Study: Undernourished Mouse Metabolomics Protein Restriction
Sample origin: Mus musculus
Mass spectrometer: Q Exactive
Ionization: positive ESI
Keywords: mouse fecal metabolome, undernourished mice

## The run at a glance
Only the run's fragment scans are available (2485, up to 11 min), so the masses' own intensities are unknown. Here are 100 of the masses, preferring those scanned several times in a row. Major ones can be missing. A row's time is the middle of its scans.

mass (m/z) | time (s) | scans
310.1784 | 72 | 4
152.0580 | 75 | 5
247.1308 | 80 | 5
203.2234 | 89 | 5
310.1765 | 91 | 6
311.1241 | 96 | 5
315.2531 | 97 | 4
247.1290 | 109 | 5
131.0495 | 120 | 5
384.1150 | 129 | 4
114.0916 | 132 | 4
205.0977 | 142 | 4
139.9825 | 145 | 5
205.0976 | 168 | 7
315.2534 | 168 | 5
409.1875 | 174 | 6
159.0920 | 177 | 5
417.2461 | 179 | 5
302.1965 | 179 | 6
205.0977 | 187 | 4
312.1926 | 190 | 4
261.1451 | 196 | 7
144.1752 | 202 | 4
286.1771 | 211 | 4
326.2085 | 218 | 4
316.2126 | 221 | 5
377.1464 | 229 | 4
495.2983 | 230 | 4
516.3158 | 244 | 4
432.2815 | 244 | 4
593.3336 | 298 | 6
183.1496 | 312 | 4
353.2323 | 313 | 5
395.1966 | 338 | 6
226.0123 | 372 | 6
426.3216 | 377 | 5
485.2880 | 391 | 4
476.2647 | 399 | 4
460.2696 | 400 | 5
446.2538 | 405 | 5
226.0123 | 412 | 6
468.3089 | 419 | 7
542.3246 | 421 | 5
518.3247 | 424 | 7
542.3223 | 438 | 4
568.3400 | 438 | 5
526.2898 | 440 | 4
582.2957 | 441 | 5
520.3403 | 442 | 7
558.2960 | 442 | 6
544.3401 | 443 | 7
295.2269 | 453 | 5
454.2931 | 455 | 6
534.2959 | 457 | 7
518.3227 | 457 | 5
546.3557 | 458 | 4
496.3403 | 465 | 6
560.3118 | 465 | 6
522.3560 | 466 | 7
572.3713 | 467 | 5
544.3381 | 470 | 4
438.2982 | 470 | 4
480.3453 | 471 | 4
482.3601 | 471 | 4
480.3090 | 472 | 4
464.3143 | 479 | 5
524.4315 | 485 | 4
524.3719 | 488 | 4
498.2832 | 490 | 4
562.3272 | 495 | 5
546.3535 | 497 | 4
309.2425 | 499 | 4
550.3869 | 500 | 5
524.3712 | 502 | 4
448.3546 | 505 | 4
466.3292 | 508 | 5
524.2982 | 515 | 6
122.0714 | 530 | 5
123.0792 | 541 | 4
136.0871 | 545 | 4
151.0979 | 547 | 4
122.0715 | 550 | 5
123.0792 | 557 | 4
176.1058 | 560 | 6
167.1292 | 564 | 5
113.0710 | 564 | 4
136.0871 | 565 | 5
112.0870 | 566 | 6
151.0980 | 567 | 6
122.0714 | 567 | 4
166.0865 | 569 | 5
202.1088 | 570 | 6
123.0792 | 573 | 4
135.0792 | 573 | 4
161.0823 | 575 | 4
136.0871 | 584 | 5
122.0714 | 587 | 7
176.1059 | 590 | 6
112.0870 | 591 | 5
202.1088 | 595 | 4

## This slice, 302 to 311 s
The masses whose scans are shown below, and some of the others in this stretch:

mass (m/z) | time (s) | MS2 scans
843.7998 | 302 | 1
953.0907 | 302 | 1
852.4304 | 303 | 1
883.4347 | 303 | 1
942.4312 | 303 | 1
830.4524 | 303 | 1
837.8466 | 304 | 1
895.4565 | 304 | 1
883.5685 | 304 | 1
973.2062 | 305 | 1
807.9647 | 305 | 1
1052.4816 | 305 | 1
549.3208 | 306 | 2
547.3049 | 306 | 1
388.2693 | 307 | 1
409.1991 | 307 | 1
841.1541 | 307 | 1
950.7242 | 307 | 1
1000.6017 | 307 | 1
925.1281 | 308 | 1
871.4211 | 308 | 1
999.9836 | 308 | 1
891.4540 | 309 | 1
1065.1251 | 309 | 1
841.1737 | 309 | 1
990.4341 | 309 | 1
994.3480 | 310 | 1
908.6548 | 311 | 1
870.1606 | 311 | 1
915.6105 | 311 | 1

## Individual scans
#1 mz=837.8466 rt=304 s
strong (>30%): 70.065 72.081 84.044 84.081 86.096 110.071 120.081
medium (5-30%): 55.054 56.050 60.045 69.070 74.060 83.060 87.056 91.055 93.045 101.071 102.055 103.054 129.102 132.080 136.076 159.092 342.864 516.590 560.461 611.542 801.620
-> Small ions: 159.092 C10H11N2+, 136.076 C8H10NO+, 129.102 C6H13N2O+, 120.081 C8H10N+, 110.071 C5H8N3+, 103.054 C8H7+, 102.055 C4H8NO2+, 101.071 C4H9N2O+, 93.045 C5H5N2+, 91.055 C7H7+, 87.056 C3H7N2O+, 86.096 C5H12N+, 84.081 C5H10N+, 84.044 C4H6NO+, 83.060 C4H7N2+, 74.060 C3H8NO+, 72.081 C4H10N+, 70.065 C4H8N+, 69.070 C5H9+, 60.045 C2H6NO+, 56.050 C3H6N+, 55.054 C4H7+. Commonly read as 136.076 (tyrosine immonium), 120.081 (phenylalanine immonium), 110.071 (histidine immonium), though other structures fit. Formula: undetermined. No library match.

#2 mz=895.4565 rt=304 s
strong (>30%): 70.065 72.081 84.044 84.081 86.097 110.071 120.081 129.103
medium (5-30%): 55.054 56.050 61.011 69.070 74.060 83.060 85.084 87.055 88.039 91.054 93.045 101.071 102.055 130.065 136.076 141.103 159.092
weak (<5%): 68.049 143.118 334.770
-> Small ions: 159.092 C10H11N2+, 141.103 C7H13N2O+, 136.076 C8H10NO+, 130.065 C9H8N+, 129.103 C6H13N2O+, 120.081 C8H10N+, 110.071 C5H8N3+, 102.055 C4H8NO2+, 101.071 C4H9N2O+, 93.045 C5H5N2+, 91.054 C7H7+, 88.039 C3H6NO2+, 87.055 C3H7N2O+, 86.097 C5H12N+, 84.081 C5H10N+, 84.044 C4H6NO+, 83.060 C4H7N2+, 74.060 C3H8NO+, 72.081 C4H10N+, 70.065 C4H8N+, 69.070 C5H9+, 56.050 C3H6N+, 55.054 C4H7+. Commonly read as 136.076 (tyrosine immonium), 120.081 (phenylalanine immonium), 110.071 (histidine immonium), though other structures fit. Formula: undetermined. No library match.

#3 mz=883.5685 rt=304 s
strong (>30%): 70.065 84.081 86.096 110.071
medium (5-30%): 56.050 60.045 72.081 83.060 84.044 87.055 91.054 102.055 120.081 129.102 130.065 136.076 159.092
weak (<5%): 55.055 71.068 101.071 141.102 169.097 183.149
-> Small ions: 159.092 C10H11N2+, 136.076 C8H10NO+, 130.065 C9H8N+, 129.102 C6H13N2O+, 120.081 C8H10N+, 110.071 C5H8N3+, 102.055 C4H8NO2+, 91.054 C7H7+, 87.055 C3H7N2O+, 86.096 C5H12N+, 84.081 C5H10N+, 84.044 C4H6NO+, 83.060 C4H7N2+, 72.081 C4H10N+, 70.065 C4H8N+, 60.045 C2H6NO+, 56.050 C3H6N+. Commonly read as 136.076 (tyrosine immonium), 110.071 (histidine immonium), 86.096 (leucine or isoleucine immonium), though other structures fit. Formula: undetermined. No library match.

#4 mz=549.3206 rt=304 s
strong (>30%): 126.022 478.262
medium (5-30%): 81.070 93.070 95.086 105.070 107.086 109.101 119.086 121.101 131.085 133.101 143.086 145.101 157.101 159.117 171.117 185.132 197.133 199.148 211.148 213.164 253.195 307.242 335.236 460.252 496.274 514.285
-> Tentatively CC(CC(O)C(=O)NCCS(=O)(=O)O)C1CCC2C3C(O)CC4CC(O)CCC4(C)C3CC(O)C12C or a related isomer (C26H45NO8S, [M+NH4]+). Confidence 0.51. Class: Steroids and steroid derivatives.
Chance of each structure for C26H45NO8S [M+NH4]+:
  CC(CC(O)C(=O)NCCS(=O)(=O)O)C1CCC2C3C(O)CC4CC(O)CCC4(C)C3CC(O)C12C: 0.25
  CC(CC(O)C(=O)NCCS(=O)(=O)O)C1CC(O)C2C3C(O)CC4CC(O)CCC4(C)C3CCC12C: 0.07
  not listed: 0.68
Peak assignments:
  81.070 C6H9+
  93.070 C7H9+
  95.086 C7H11+
  105.070 C8H9+
  107.086 C8H11+
  109.101 C8H13+
  119.086 C9H11+
  121.101 C9H13+
  126.022 C2H8NO3S+
  131.085 C10H11+
  133.101 C10H13+
  143.086 C11H11+
  145.101 C11H13+
  157.101 C12H13+
  159.117 C12H15+
  171.117 C13H15+
  185.132 C14H17+
  197.133 C15H17+
  199.148 C15H19+
  211.148 C16H19+
  213.164 C16H21+
  253.195 C19H25+
  460.252 C26H38NO4S+
  478.262 C26H40NO5S+
  496.274 C26H42NO6S+ (loss of 2 H2O + NH3)
  514.285 C26H44NO7S+ (loss of H2O + NH3)

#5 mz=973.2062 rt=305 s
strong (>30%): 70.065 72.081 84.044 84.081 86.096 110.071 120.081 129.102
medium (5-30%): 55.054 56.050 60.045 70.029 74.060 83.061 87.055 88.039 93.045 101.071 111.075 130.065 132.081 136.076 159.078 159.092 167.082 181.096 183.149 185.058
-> Small ions: 167.082 C8H11N2O2+, 159.092 C10H11N2+, 132.081 C9H10N+, 130.065 C9H8N+, 129.102 C6H13N2O+, 120.081 C8H10N+, 101.071 C4H9N2O+, 93.045 C5H5N2+, 88.039 C3H6NO2+, 87.055 C3H7N2O+, 86.096 C5H12N+, 84.081 C5H10N+, 84.044 C4H6NO+, 83.061 C4H7N2+, 74.060 C3H8NO+, 72.081 C4H10N+, 70.065 C4H8N+, 70.029 C3H4NO+, 60.045 C2H6NO+, 56.050 C3H6N+, 55.054 C4H7+. Commonly read as 120.081 (phenylalanine immonium), 86.096 (leucine or isoleucine immonium), 84.081 (lysine or pipecolate immonium), though other structures fit. Formula: undetermined. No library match.

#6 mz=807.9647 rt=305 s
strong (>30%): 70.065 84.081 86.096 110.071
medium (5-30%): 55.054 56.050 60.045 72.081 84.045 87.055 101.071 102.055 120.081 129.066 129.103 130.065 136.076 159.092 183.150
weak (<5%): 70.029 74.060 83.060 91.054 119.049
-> Small ions: 159.092 C10H11N2+, 130.065 C9H8N+, 129.103 C6H13N2O+, 129.066 C5H9N2O2+, 120.081 C8H10N+, 110.071 C5H8N3+, 102.055 C4H8NO2+, 101.071 C4H9N2O+, 87.055 C3H7N2O+, 86.096 C5H12N+, 84.081 C5H10N+, 84.045 C4H6NO+, 72.081 C4H10N+, 70.065 C4H8N+, 60.045 C2H6NO+, 56.050 C3H6N+, 55.054 C4H7+. Commonly read as 120.081 (phenylalanine immonium), 110.071 (histidine immonium), 86.096 (leucine or isoleucine immonium), though other structures fit. Formula: undetermined. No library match.

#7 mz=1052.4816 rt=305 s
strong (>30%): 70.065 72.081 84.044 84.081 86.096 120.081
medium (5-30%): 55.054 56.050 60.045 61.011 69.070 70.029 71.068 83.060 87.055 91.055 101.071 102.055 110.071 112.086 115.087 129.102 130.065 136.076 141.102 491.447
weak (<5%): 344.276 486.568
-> Small ions: 141.102 C7H13N2O+, 136.076 C8H10NO+, 130.065 C9H8N+, 120.081 C8H10N+, 115.087 C5H11N2O+, 112.086 C5H10N3+, 110.071 C5H8N3+, 102.055 C4H8NO2+, 101.071 C4H9N2O+, 91.055 C7H7+, 87.055 C3H7N2O+, 86.096 C5H12N+, 84.081 C5H10N+, 84.044 C4H6NO+, 83.060 C4H7N2+, 72.081 C4H10N+, 70.065 C4H8N+, 70.029 C3H4NO+, 69.070 C5H9+, 60.045 C2H6NO+, 56.050 C3H6N+, 55.054 C4H7+. Commonly read as 136.076 (tyrosine immonium), 120.081 (phenylalanine immonium), 110.071 (histidine immonium), though other structures fit. Formula: undetermined. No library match.

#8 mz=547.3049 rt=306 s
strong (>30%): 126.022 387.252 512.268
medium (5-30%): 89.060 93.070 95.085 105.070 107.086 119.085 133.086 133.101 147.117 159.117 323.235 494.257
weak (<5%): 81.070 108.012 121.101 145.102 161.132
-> Tentative composition C26H47N2O8S+. Another ion of the same compound would help confirm this. Confidence 0.90.
Peak assignments:
  81.070 C6H9+
  89.060 C4H9O2+
  93.070 C7H9+
  95.085 C7H11+
  105.070 C8H9+
  107.086 C8H11+
  108.012 C2H6NO2S+
  119.085 C9H11+
  121.101 C9H13+
  126.022 C2H8NO3S+
  133.086 C6H13O3+
  133.101 C10H13+
  145.102 C11H13+
  147.117 C11H15+
  159.117 C12H15+
  161.132 C12H17+
  323.235 C15H35N2O3S+
  387.252 C24H35O4+
  494.257 C26H40NO6S+ (loss of 2 H2O + NH3)
  512.268 C26H42NO7S+ (loss of H2O + NH3)

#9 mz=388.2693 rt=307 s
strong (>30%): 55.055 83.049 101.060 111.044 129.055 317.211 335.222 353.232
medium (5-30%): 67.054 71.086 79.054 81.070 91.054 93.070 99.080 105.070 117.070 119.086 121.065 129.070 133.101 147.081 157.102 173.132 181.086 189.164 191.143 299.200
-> Tentatively 6-keto-PGF1a, CCCCCC(O)C=CC1C(O)CC(O)C1CC(=O)CCCCC(=O)O (C20H34O6, [M+NH4]+). Confidence 0.61. Class: Fatty Acyls.
Chance of each structure for C20H34O6 [M+NH4]+:
  6-keto-PGF1a, CCCCCC(O)C=CC1C(O)CC(O)C1CC(=O)CCCCC(=O)O: 0.61
  CCCCCC(O)C=CC1C(O)CC2OC(C(O)CCCC(=O)O)CC21: 0.05
  CCCCCC=CCC(O)C=CC(O)C1CC(O)C(CCCC(=O)O)O1: 0.04
  not listed: 0.30
Peak assignments:
  55.055 C4H7+
  67.054 C5H7+
  71.086 C5H11+
  79.054 C6H7+
  81.070 C6H9+
  83.049 C5H7O+
  91.054 C7H7+
  93.070 C7H9+
  99.080 C6H11O+
  101.060 C5H9O2+
  105.070 C8H9+
  111.044 C6H7O2+
  117.070 C9H9+
  119.086 C9H11+
  121.065 C8H9O+
  129.055 C6H9O3+
  129.070 C10H9+
  133.101 C10H13+
  147.081 C10H11O+
  157.102 C12H13+
  173.132 C13H17+
  181.086 C10H13O3+
  189.164 C14H21+
  191.143 C13H19O+
  299.200 C20H27O2+
  317.211 C20H29O3+
  335.222 C20H31O4+ (loss of 2 H2O + NH3)
  353.232 C20H33O5+ (loss of H2O + NH3)

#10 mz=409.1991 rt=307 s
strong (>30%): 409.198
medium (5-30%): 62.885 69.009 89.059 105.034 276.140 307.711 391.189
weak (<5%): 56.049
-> Comes out with scan 9, and the two masses fit one molecule, C20H34O6, as [M+NH4]+ there and [M+K]+ here. Without that clue: Tentative composition C23H30NaO5+. A better scan would help confirm this. Confidence 0.70.
Chance of each structure for C23H30O5 [M+Na]+:
  O=C(O)CCCC=CCC1C2CCC(O2)C1C=CC(O)COc1ccccc1: 0.04
  17-phenyl trinor Prostaglandin E2, O=C(O)CCCC=CCC1C(=O)CC(O)C1C=CC(O)CCc1ccccc1: 0.03
  CC(C)=CCCC(C)=CCCC1(C)Oc2c(C=O)c(C=O)cc(O)c2CC1O: 0.03
  not listed: 0.90
Peak assignments:
  105.034 C7H5O+
  391.189 C23H28NaO4+ (loss of H2O)
  409.198 C23H30NaO5+ precursor

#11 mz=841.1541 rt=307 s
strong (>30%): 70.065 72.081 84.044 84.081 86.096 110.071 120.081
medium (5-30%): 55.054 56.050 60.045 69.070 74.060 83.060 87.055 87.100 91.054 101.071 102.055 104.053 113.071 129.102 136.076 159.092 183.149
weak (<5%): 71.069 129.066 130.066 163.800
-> Small ions: 159.092 C10H11N2+, 136.076 C8H10NO+, 129.102 C6H13N2O+, 120.081 C8H10N+, 113.071 C5H9N2O+, 102.055 C4H8NO2+, 101.071 C4H9N2O+, 91.054 C7H7+, 87.055 C3H7N2O+, 86.096 C5H12N+, 84.081 C5H10N+, 84.044 C4H6NO+, 83.060 C4H7N2+, 74.060 C3H8NO+, 72.081 C4H10N+, 70.065 C4H8N+, 69.070 C5H9+, 60.045 C2H6NO+, 56.050 C3H6N+, 55.054 C4H7+. Commonly read as 136.076 (tyrosine immonium), 120.081 (phenylalanine immonium), 86.096 (leucine or isoleucine immonium), though other structures fit. Formula: undetermined. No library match.

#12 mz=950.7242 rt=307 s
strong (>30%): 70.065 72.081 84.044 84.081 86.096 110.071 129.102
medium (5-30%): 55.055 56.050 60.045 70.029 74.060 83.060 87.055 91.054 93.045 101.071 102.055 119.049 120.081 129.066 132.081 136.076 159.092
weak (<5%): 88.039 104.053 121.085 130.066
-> Small ions: 159.092 C10H11N2+, 136.076 C8H10NO+, 132.081 C9H10N+, 129.102 C6H13N2O+, 129.066 C5H9N2O2+, 120.081 C8H10N+, 102.055 C4H8NO2+, 101.071 C4H9N2O+, 93.045 C5H5N2+, 91.054 C7H7+, 87.055 C3H7N2O+, 86.096 C5H12N+, 84.081 C5H10N+, 84.044 C4H6NO+, 83.060 C4H7N2+, 74.060 C3H8NO+, 72.081 C4H10N+, 70.065 C4H8N+, 70.029 C3H4NO+, 60.045 C2H6NO+, 56.050 C3H6N+, 55.055 C4H7+. Commonly read as 136.076 (tyrosine immonium), 120.081 (phenylalanine immonium), 86.096 (leucine or isoleucine immonium), though other structures fit. Formula: undetermined. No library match.

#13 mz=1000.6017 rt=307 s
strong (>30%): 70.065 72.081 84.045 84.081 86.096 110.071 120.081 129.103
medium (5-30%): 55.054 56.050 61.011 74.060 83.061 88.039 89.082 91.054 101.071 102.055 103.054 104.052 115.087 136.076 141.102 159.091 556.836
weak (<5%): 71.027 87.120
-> Small ions: 159.091 C10H11N2+, 136.076 C8H10NO+, 129.103 C6H13N2O+, 120.081 C8H10N+, 115.087 C5H11N2O+, 110.071 C5H8N3+, 103.054 C8H7+, 102.055 C4H8NO2+, 101.071 C4H9N2O+, 91.054 C7H7+, 88.039 C3H6NO2+, 86.096 C5H12N+, 84.081 C5H10N+, 84.045 C4H6NO+, 83.061 C4H7N2+, 74.060 C3H8NO+, 72.081 C4H10N+, 70.065 C4H8N+, 56.050 C3H6N+, 55.054 C4H7+. Commonly read as 136.076 (tyrosine immonium), 120.081 (phenylalanine immonium), 110.071 (histidine immonium), though other structures fit. Formula: undetermined. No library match.

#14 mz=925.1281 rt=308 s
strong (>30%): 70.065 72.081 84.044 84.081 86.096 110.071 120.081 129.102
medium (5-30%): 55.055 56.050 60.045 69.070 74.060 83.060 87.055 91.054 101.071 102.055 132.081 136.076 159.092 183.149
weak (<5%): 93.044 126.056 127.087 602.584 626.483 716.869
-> Small ions: 159.092 C10H11N2+, 136.076 C8H10NO+, 132.081 C9H10N+, 129.102 C6H13N2O+, 120.081 C8H10N+, 102.055 C4H8NO2+, 101.071 C4H9N2O+, 91.054 C7H7+, 87.055 C3H7N2O+, 86.096 C5H12N+, 84.081 C5H10N+, 84.044 C4H6NO+, 83.060 C4H7N2+, 74.060 C3H8NO+, 72.081 C4H10N+, 70.065 C4H8N+, 69.070 C5H9+, 60.045 C2H6NO+, 56.050 C3H6N+, 55.055 C4H7+. Commonly read as 136.076 (tyrosine immonium), 120.081 (phenylalanine immonium), 86.096 (leucine or isoleucine immonium), though other structures fit. Formula: undetermined. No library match.

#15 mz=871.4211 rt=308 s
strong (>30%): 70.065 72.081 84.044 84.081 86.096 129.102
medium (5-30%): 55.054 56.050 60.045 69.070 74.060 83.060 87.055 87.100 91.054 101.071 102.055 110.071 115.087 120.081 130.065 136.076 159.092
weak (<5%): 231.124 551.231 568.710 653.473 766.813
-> Small ions: 136.076 C8H10NO+, 130.065 C9H8N+, 129.102 C6H13N2O+, 120.081 C8H10N+, 115.087 C5H11N2O+, 110.071 C5H8N3+, 102.055 C4H8NO2+, 101.071 C4H9N2O+, 91.054 C7H7+, 87.055 C3H7N2O+, 86.096 C5H12N+, 84.081 C5H10N+, 84.044 C4H6NO+, 83.060 C4H7N2+, 74.060 C3H8NO+, 72.081 C4H10N+, 70.065 C4H8N+, 69.070 C5H9+, 60.045 C2H6NO+, 56.050 C3H6N+, 55.054 C4H7+. Commonly read as 136.076 (tyrosine immonium), 120.081 (phenylalanine immonium), 110.071 (histidine immonium), though other structures fit. Formula: undetermined. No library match.

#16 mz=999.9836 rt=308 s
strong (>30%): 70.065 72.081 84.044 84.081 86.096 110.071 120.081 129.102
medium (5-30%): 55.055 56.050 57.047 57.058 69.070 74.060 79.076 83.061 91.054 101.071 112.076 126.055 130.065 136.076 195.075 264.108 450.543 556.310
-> Small ions: 130.065 C9H8N+, 129.102 C6H13N2O+, 126.055 C6H8NO2+, 120.081 C8H10N+, 112.076 C6H10NO+, 101.071 C4H9N2O+, 91.054 C7H7+, 86.096 C5H12N+, 84.081 C5H10N+, 84.044 C4H6NO+, 83.061 C4H7N2+, 74.060 C3H8NO+, 72.081 C4H10N+, 70.065 C4H8N+, 69.070 C5H9+, 56.050 C3H6N+, 55.055 C4H7+. Commonly read as 120.081 (phenylalanine immonium), 86.096 (leucine or isoleucine immonium), 84.081 (lysine or pipecolate immonium), though other structures fit. Formula: undetermined. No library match.

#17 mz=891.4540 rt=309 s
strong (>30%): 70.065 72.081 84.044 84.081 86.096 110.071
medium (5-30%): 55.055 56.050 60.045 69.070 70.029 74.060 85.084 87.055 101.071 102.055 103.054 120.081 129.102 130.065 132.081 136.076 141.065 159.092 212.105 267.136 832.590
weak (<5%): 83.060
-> Small ions: 159.092 C10H11N2+, 141.065 C6H9N2O2+, 136.076 C8H10NO+, 132.081 C9H10N+, 130.065 C9H8N+, 129.102 C6H13N2O+, 120.081 C8H10N+, 110.071 C5H8N3+, 103.054 C8H7+, 102.055 C4H8NO2+, 101.071 C4H9N2O+, 87.055 C3H7N2O+, 86.096 C5H12N+, 84.081 C5H10N+, 84.044 C4H6NO+, 74.060 C3H8NO+, 72.081 C4H10N+, 70.065 C4H8N+, 70.029 C3H4NO+, 69.070 C5H9+, 60.045 C2H6NO+, 56.050 C3H6N+, 55.055 C4H7+. Commonly read as 136.076 (tyrosine immonium), 120.081 (phenylalanine immonium), 110.071 (histidine immonium), though other structures fit. Formula: undetermined. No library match.

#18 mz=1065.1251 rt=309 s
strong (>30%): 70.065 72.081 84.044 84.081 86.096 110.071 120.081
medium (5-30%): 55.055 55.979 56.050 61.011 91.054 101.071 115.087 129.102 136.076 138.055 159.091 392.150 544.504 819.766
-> Small ions: 159.091 C10H11N2+, 138.055 C7H8NO2+, 136.076 C8H10NO+, 129.102 C6H13N2O+, 120.081 C8H10N+, 115.087 C5H11N2O+, 110.071 C5H8N3+, 101.071 C4H9N2O+, 91.054 C7H7+, 86.096 C5H12N+, 84.081 C5H10N+, 84.044 C4H6NO+, 72.081 C4H10N+, 70.065 C4H8N+, 56.050 C3H6N+, 55.055 C4H7+. Commonly read as 136.076 (tyrosine immonium), 120.081 (phenylalanine immonium), 110.071 (histidine immonium), though other structures fit. Formula: undetermined. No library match.

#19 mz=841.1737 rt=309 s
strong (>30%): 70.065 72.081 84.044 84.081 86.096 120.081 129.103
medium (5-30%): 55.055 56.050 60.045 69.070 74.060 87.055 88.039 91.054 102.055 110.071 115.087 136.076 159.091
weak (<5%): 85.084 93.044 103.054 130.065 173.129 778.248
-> Small ions: 159.091 C10H11N2+, 136.076 C8H10NO+, 129.103 C6H13N2O+, 120.081 C8H10N+, 115.087 C5H11N2O+, 110.071 C5H8N3+, 102.055 C4H8NO2+, 91.054 C7H7+, 88.039 C3H6NO2+, 87.055 C3H7N2O+, 86.096 C5H12N+, 84.081 C5H10N+, 84.044 C4H6NO+, 74.060 C3H8NO+, 72.081 C4H10N+, 70.065 C4H8N+, 69.070 C5H9+, 60.045 C2H6NO+, 56.050 C3H6N+, 55.055 C4H7+. Commonly read as 136.076 (tyrosine immonium), 120.081 (phenylalanine immonium), 110.071 (histidine immonium), though other structures fit. Formula: undetermined. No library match.

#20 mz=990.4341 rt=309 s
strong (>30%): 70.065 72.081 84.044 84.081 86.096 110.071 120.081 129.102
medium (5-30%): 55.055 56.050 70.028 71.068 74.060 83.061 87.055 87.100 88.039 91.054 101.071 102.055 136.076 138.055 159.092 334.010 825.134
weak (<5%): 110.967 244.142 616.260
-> Small ions: 159.092 C10H11N2+, 138.055 C7H8NO2+, 136.076 C8H10NO+, 129.102 C6H13N2O+, 120.081 C8H10N+, 102.055 C4H8NO2+, 101.071 C4H9N2O+, 91.054 C7H7+, 88.039 C3H6NO2+, 87.055 C3H7N2O+, 86.096 C5H12N+, 84.081 C5H10N+, 84.044 C4H6NO+, 83.061 C4H7N2+, 74.060 C3H8NO+, 72.081 C4H10N+, 70.065 C4H8N+, 70.028 C3H4NO+, 56.050 C3H6N+, 55.055 C4H7+. Commonly read as 136.076 (tyrosine immonium), 120.081 (phenylalanine immonium), 86.096 (leucine or isoleucine immonium), though other structures fit. Formula: undetermined. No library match.

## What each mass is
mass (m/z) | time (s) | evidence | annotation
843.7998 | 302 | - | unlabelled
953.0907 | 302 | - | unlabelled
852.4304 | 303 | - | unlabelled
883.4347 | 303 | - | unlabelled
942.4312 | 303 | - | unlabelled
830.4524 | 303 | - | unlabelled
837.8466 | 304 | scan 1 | unlabelled
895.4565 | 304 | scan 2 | unlabelled
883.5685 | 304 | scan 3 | unlabelled
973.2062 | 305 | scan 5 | unlabelled
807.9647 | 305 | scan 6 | unlabelled
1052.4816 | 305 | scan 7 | unlabelled
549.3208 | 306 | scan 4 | tentatively CC(CC(O)C(=O)NCCS(=O)(=O)O)C1CCC2C3C(O)CC4CC(O)CCC4(C)C3CC(O)C12C or an isomer, C26H45NO8S [M+NH4]+
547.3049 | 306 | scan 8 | tentatively C26H47N2O8S+
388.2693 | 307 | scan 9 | tentatively 6-keto-PGF1a, C20H34O6 [M+NH4]+
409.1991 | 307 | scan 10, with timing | tentatively C23H30NaO5+, though it may just be [M+K]+ of the molecule that gives 388.2693 (tentatively 6-keto-PGF1a)
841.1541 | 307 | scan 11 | unlabelled
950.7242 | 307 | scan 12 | unlabelled
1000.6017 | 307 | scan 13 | unlabelled
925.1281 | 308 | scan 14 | unlabelled
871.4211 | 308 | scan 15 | unlabelled
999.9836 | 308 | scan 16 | unlabelled
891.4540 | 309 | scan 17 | unlabelled
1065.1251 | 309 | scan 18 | unlabelled
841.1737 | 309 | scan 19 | unlabelled
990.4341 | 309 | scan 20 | unlabelled
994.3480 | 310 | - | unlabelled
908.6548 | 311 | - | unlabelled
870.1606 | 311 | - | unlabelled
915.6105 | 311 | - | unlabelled